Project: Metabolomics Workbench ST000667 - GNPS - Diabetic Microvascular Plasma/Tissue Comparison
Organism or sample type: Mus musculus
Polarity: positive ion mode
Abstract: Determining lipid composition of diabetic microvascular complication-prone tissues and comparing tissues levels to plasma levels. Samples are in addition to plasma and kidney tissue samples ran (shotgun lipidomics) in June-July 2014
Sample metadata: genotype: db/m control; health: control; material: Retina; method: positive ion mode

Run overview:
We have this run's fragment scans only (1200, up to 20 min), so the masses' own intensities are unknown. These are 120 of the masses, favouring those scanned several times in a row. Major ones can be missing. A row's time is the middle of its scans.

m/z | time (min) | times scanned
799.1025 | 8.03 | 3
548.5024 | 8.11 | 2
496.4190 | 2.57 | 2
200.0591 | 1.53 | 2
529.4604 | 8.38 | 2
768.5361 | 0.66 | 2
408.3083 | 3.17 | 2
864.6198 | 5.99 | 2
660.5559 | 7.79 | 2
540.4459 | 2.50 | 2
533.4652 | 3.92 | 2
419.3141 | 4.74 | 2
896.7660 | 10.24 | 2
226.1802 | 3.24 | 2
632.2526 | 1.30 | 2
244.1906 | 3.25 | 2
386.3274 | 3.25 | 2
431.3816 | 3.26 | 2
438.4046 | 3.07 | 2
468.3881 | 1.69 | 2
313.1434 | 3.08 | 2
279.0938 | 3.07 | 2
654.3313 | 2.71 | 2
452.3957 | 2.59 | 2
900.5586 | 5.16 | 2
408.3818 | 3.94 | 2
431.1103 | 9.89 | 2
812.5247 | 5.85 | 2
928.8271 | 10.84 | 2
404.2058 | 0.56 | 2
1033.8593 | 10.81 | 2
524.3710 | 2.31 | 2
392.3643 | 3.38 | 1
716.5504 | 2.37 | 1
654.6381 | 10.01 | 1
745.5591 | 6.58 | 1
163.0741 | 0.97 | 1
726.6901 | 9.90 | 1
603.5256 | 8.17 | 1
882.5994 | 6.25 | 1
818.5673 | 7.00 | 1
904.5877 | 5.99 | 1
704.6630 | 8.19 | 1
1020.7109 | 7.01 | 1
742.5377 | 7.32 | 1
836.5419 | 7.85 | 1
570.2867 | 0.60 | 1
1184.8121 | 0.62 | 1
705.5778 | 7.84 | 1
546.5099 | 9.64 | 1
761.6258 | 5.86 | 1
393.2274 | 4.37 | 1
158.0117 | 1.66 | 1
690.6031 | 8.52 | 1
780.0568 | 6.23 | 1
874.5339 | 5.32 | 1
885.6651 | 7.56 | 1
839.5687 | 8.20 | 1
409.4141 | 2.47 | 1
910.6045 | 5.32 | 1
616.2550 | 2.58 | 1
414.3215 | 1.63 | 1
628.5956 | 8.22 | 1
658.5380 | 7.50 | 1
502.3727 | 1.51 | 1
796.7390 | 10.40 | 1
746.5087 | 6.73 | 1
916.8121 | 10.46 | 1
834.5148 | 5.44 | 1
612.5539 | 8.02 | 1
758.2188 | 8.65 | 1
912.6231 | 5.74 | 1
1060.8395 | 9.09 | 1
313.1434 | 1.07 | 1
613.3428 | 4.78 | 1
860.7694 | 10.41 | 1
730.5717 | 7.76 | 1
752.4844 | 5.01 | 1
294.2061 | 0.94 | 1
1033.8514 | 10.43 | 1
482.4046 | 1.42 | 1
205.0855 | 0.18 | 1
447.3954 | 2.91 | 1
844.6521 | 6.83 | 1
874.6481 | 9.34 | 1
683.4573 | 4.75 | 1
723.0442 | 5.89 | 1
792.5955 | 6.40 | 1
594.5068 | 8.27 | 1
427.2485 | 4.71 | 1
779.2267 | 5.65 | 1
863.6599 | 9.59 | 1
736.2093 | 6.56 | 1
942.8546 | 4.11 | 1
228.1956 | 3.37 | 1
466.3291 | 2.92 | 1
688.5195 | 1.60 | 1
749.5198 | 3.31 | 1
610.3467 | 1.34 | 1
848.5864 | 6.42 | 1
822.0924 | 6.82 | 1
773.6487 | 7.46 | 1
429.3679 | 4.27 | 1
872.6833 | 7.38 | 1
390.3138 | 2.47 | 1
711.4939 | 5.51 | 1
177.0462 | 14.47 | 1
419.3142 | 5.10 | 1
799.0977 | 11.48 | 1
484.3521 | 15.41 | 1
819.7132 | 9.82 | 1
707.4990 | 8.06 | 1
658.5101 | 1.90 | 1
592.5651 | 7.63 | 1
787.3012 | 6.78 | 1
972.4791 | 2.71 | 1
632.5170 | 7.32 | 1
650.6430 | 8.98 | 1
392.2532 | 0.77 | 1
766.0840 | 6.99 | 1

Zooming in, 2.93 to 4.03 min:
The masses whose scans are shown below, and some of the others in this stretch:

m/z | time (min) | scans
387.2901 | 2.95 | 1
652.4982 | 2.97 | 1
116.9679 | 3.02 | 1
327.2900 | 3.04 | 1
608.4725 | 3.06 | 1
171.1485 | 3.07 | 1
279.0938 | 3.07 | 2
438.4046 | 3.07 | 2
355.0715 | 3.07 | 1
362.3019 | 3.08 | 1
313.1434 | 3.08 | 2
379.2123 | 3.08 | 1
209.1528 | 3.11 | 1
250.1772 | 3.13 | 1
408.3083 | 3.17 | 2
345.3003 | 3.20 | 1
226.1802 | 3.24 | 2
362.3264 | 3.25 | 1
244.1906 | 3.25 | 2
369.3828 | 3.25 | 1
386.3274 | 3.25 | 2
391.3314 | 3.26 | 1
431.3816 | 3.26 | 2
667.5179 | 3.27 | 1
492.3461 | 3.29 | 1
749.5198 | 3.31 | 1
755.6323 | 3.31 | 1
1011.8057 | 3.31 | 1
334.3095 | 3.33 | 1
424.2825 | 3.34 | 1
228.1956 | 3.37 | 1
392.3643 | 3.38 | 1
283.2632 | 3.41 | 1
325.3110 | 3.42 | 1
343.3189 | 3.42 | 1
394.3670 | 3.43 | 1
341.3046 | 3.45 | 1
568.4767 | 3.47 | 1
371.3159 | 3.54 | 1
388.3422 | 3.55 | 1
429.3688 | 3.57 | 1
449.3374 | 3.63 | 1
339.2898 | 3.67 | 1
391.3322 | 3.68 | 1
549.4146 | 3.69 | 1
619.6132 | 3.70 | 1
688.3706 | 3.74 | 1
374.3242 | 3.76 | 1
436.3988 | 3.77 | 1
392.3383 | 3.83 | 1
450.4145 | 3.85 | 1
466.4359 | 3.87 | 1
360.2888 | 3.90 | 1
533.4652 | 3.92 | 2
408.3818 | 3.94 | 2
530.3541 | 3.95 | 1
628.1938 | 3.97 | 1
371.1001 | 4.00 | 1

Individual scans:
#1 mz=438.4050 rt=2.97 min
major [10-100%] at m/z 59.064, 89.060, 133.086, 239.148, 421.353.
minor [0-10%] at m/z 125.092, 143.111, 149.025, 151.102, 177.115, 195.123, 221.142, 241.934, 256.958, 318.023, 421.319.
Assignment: By mass alone: 133.086 C6H13O3+, 89.060 C4H9O2+. Possible markers: 133.086 (polyethylene glycol unit), 89.060 (polyethylene glycol unit).

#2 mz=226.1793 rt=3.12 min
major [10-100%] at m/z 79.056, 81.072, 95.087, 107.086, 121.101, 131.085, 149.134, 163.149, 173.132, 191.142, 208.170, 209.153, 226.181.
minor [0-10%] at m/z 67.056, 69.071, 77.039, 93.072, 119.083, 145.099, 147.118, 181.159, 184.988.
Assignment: Composition C13H24NO2+; not identified further.
Annotated peaks: 226.181: precursor; 209.153: C13H21O2+ loss of NH3; 208.170: C13H22NO+ loss of H2O; 191.142: C13H19O+ loss of H2O + NH3; 181.159: C12H21O+ loss of CH3NO; 173.132: C13H17+ loss of 2 H2O + NH3; 163.149: C12H19+ loss of CH5NO2; 147.118: C11H15+; 131.085: C10H11+; 121.101: C9H13+; 107.086: C8H11+; 77.039: C6H5+

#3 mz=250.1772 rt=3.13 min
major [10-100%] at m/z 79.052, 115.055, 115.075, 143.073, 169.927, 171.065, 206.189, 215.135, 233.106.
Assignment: Composition C13H25NNaO2+; not identified further. This ion alone may not settle the call.

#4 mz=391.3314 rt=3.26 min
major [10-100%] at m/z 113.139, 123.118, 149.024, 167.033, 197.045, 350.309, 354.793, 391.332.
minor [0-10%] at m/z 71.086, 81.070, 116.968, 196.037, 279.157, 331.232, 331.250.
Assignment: By mass alone: 123.118 C9H15+, 81.070 C6H9+, 71.086 C5H11+.

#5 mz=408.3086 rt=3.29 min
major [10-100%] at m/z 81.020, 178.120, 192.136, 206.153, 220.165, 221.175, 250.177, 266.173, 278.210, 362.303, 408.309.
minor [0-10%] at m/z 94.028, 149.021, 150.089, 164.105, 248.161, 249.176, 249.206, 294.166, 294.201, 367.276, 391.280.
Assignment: Mass differences fit CH2O2 to 362.303.

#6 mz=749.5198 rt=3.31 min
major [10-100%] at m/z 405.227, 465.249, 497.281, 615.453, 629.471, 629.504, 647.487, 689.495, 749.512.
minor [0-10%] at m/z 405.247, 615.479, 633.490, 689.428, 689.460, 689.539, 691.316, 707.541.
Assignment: Tentative formulas, best first: C42H74N2O7P+ 0.17.

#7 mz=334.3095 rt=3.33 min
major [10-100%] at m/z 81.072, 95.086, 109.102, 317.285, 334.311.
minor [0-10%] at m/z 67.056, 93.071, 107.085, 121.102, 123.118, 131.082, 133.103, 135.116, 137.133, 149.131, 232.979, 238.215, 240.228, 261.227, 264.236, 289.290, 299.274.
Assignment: Composition C22H40NO+; not identified further.
Annotated peaks: 334.311: precursor; 317.285: C22H37O+ loss of NH3; 299.274: C22H35+ loss of H2O + NH3; 289.290: C21H37+ loss of CH3NO; 137.133: C10H17+; 135.116: C10H15+; 123.118: C9H15+; 121.102: C9H13+; 109.102: C8H13+; 107.085: C8H11+; 95.086: C7H11+; 93.071: C7H9+

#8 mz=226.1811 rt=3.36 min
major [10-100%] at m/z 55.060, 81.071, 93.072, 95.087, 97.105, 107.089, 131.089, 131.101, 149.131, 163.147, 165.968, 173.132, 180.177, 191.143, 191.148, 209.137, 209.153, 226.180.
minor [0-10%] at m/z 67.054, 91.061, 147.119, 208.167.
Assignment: Mass differences fit CH2O2 to 180.177. By mass alone: 81.071 C6H9+, 67.054 C5H7+.

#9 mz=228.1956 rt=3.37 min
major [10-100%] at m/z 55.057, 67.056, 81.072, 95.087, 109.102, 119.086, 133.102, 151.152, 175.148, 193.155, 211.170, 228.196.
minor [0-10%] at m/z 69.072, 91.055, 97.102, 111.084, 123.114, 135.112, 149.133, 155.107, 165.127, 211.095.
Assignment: Composition C13H26NO2+; not identified further.

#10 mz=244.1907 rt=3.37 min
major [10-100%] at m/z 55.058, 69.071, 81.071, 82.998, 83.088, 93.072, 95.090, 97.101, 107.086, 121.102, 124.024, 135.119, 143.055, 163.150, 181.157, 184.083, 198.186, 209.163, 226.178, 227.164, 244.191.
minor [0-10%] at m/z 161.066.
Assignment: Composition C13H26NO3+; not identified further. A better scan would help confirm this.

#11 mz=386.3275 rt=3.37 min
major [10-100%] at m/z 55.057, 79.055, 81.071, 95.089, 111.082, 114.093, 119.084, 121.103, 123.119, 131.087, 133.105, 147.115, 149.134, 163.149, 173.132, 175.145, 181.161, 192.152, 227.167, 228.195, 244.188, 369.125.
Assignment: Ion formula probably C22H44NO4+. A better scan would help confirm this.

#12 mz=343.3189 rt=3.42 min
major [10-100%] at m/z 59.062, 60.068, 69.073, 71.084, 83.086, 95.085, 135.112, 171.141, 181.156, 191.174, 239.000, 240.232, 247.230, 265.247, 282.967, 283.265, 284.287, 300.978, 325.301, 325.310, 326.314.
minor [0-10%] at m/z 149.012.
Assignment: Ion formula probably C21H43O3+. Some main peaks are unassigned, so the spectrum may be mixed.

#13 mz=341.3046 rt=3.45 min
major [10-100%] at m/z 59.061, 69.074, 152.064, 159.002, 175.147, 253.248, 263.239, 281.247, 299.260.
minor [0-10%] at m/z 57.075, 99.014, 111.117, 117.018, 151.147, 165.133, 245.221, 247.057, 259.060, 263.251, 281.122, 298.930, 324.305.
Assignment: Composition C21H41O3+; not identified further. Likely class: Fatty Acyls.
Annotated peaks: 299.260: C18H35O3+ loss of C3H6; 281.247: C18H33O2+ loss of C3H8O; 175.147: C13H19+; 111.117: C8H15+

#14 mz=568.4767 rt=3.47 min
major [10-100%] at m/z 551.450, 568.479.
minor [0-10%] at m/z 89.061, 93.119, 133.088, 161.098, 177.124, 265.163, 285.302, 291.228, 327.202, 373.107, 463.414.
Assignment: [M+NH4]+ of C30H62O8; a weak lead is CCCCCCCCCCCCCCCCOCCOCCOCCOCCOCCOCCOCCO or something close to it. Likely class: Organooxygen compounds.
Annotated peaks: 568.479: precursor; 551.450: C30H63O8+ loss of NH3; 327.202: C14H31O8+

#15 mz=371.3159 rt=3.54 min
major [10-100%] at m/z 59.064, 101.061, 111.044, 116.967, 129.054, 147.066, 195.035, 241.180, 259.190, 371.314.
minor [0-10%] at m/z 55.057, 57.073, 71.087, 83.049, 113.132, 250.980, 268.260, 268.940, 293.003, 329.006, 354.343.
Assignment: Tentative: Di(2-ethylhexyl) adipate (C22H42O4, [M+H]+), CCCCC(CC)COC(=O)CCCCC(=O)OCC(CC)CCCC, or a close isomer. Compound class: Lipids and lipid-like molecules / Fatty Acyls.
Annotated peaks: 371.314: precursor; 259.190: C14H27O4+; 241.180: C14H25O3+; 147.066: C6H11O4+; 129.054: C6H9O3+; 111.044: C6H7O2+; 101.061: C5H9O2+; 83.049: C5H7O+

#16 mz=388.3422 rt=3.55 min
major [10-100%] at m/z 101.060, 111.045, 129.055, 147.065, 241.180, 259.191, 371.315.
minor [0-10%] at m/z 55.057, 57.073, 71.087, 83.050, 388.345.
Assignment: Appears at about the same time as scan 15, and the two masses fit one molecule, C22H42O4, as [M+H]+ there and [M+NH4]+ here. Tentatively Di(2-ethylhexyl) adipate, CCCCC(CC)COC(=O)CCCCC(=O)OCC(CC)CCCC (C22H42O4, [M+NH4]+). Likely class: Fatty Acyls.
Chance of each structure for C22H42O4 [M+NH4]+: Di(2-ethylhexyl) adipate, CCCCC(CC)COC(=O)CCCCC(=O)OCC(CC)CCCC 0.66; Dioctyl adipate, CCCCCCCCOC(=O)CCCCC(=O)OCCCCCCCC 0.07; something else 0.27
Annotated peaks: 388.345: precursor; 371.315: C22H43O4+ loss of NH3; 259.191: C14H27O4+; 147.065: C6H11O4+; 129.055: C6H9O3+; 111.045: C6H7O2+; 101.060: C5H9O2+

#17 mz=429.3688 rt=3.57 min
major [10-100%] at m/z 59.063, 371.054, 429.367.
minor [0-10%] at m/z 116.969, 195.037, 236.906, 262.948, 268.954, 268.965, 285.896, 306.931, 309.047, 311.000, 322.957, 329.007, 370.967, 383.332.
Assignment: Ion formula probably C24H49N2O4+. This ion alone may not settle the call.

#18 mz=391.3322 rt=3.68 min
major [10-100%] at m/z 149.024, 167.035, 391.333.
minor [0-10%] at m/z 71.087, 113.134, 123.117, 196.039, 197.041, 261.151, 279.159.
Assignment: Tentative formulas, best first: C22H48O3P+ 0.20.

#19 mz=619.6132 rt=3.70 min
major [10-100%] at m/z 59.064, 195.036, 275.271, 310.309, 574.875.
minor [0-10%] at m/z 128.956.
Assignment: Ion formula probably C40H79N2O2+. This ion alone may not settle the call.
Annotated peaks: 310.309: C20H40NO+; 275.271: C15H35N2O2+

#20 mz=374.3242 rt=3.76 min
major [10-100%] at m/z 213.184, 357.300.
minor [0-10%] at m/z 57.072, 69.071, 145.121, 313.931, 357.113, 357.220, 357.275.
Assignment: Tentative formulas, best first: C21H44NO4+ 0.82. The first would be C21H40O4 as [M+NH4]+. Under C21H44NO4+: assigned ions: 357.300 C21H41O4+, 213.184 C13H25O2+. Mass differences fit NH3 to 357.300.

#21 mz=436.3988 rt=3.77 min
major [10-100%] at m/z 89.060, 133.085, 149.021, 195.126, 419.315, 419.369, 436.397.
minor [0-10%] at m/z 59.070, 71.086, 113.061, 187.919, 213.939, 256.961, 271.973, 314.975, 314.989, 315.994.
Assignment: Composition C24H54NO5+; not identified further. A better scan would help confirm this.

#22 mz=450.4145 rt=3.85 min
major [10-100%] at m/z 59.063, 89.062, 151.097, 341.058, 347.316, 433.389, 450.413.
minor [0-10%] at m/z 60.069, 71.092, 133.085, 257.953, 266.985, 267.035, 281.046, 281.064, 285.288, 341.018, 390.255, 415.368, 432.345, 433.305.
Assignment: Mass differences fit NH3 to 433.389.

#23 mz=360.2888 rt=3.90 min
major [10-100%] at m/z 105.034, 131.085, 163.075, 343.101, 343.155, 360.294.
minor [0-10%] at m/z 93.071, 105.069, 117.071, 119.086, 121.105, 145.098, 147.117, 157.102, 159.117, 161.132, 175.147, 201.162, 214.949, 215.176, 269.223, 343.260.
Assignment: Tentative formulas, best first: C23H38NO2+ 0.80. The first would be C23H37NO2 as [M+H]+. Under C23H38NO2+: assigned ions: 163.075 C10H11O2+, 161.132 C12H17+, 159.117 C12H15+, 147.117 C11H15+, 131.085 C10H11+, 119.086 C9H11+, 117.071 C9H9+, 105.069 C8H9+, 105.034 C7H5O+, 93.071 C7H9+.

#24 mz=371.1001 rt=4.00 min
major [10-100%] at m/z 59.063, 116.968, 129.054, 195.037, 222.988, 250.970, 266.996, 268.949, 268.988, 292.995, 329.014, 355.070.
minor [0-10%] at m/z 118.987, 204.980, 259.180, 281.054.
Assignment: Likely siloxane background ion. A better scan would help confirm this.

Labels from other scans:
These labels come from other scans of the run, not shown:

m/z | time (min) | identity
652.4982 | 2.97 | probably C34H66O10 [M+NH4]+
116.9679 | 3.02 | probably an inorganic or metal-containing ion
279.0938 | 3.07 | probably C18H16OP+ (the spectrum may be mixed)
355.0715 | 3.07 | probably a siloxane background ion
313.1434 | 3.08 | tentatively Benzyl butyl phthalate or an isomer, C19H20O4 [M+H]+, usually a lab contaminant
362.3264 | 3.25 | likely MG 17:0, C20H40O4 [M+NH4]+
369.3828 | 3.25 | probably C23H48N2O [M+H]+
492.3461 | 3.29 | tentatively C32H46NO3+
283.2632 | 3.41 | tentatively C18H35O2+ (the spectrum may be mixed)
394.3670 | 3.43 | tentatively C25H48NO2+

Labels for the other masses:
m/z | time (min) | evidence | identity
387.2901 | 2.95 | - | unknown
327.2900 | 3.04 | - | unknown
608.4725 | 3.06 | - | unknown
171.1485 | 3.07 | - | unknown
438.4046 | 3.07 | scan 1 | unknown
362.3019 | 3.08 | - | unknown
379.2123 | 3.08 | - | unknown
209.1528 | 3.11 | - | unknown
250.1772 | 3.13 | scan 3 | probably C13H25NNaO2+
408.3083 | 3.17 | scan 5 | unknown
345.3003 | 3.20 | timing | probably [M+H]+ of the molecule that gives 362.3264 (likely MG 17:0)
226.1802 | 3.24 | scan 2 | C13H24NO2+
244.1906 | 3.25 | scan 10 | probably C13H26NO3+
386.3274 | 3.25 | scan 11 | tentatively C22H44NO4+
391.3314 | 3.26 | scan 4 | unknown
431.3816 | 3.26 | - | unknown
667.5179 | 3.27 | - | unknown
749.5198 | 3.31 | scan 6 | unknown
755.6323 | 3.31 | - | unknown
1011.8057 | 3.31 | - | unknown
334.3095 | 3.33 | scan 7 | C22H40NO+
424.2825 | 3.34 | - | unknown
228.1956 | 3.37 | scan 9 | probably C13H26NO2+
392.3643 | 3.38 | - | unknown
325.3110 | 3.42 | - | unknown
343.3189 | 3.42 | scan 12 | tentatively C21H43O3+ (the spectrum may be mixed)
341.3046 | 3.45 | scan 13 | C21H41O3+
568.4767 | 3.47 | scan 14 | tentatively CCCCCCCCCCCCCCCCOCCOCCOCCOCCOCCOCCOCCO or an isomer, C30H62O8 [M+NH4]+, usually a lab contaminant
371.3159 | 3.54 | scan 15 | tentatively Di(2-ethylhexyl) adipate or an isomer, C22H42O4 [M+H]+, usually a lab contaminant
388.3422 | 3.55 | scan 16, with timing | probably [M+NH4]+ of the molecule that gives 371.3159 (tentatively Di(2-ethylhexyl) adipate or an isomer), usually a lab contaminant
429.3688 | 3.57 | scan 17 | tentatively C24H49N2O4+
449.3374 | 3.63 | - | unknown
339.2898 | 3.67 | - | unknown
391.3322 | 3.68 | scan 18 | unknown
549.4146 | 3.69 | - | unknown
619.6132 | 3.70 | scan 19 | tentatively C40H79N2O2+
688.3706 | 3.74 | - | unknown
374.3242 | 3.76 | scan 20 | unknown
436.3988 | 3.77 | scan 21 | probably C24H54NO5+
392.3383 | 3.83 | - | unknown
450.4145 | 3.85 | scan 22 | unknown
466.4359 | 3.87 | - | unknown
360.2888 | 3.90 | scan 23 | unknown
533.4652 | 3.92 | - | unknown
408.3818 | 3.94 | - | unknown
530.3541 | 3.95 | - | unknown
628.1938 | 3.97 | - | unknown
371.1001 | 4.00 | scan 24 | probably a siloxane background ion

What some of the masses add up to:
- At 3.25 min, 2 masses probably come from one molecule, likely MG 17:0 (C20H40O4): 362.3264 [M+NH4]+ and 345.3003 [M+H]+.
- At 3.54 min, 2 masses probably come from one molecule, tentatively Di(2-ethylhexyl) adipate or an isomer (C22H42O4), usually a lab contaminant: 371.3159 [M+H]+ and 388.3422 [M+NH4]+.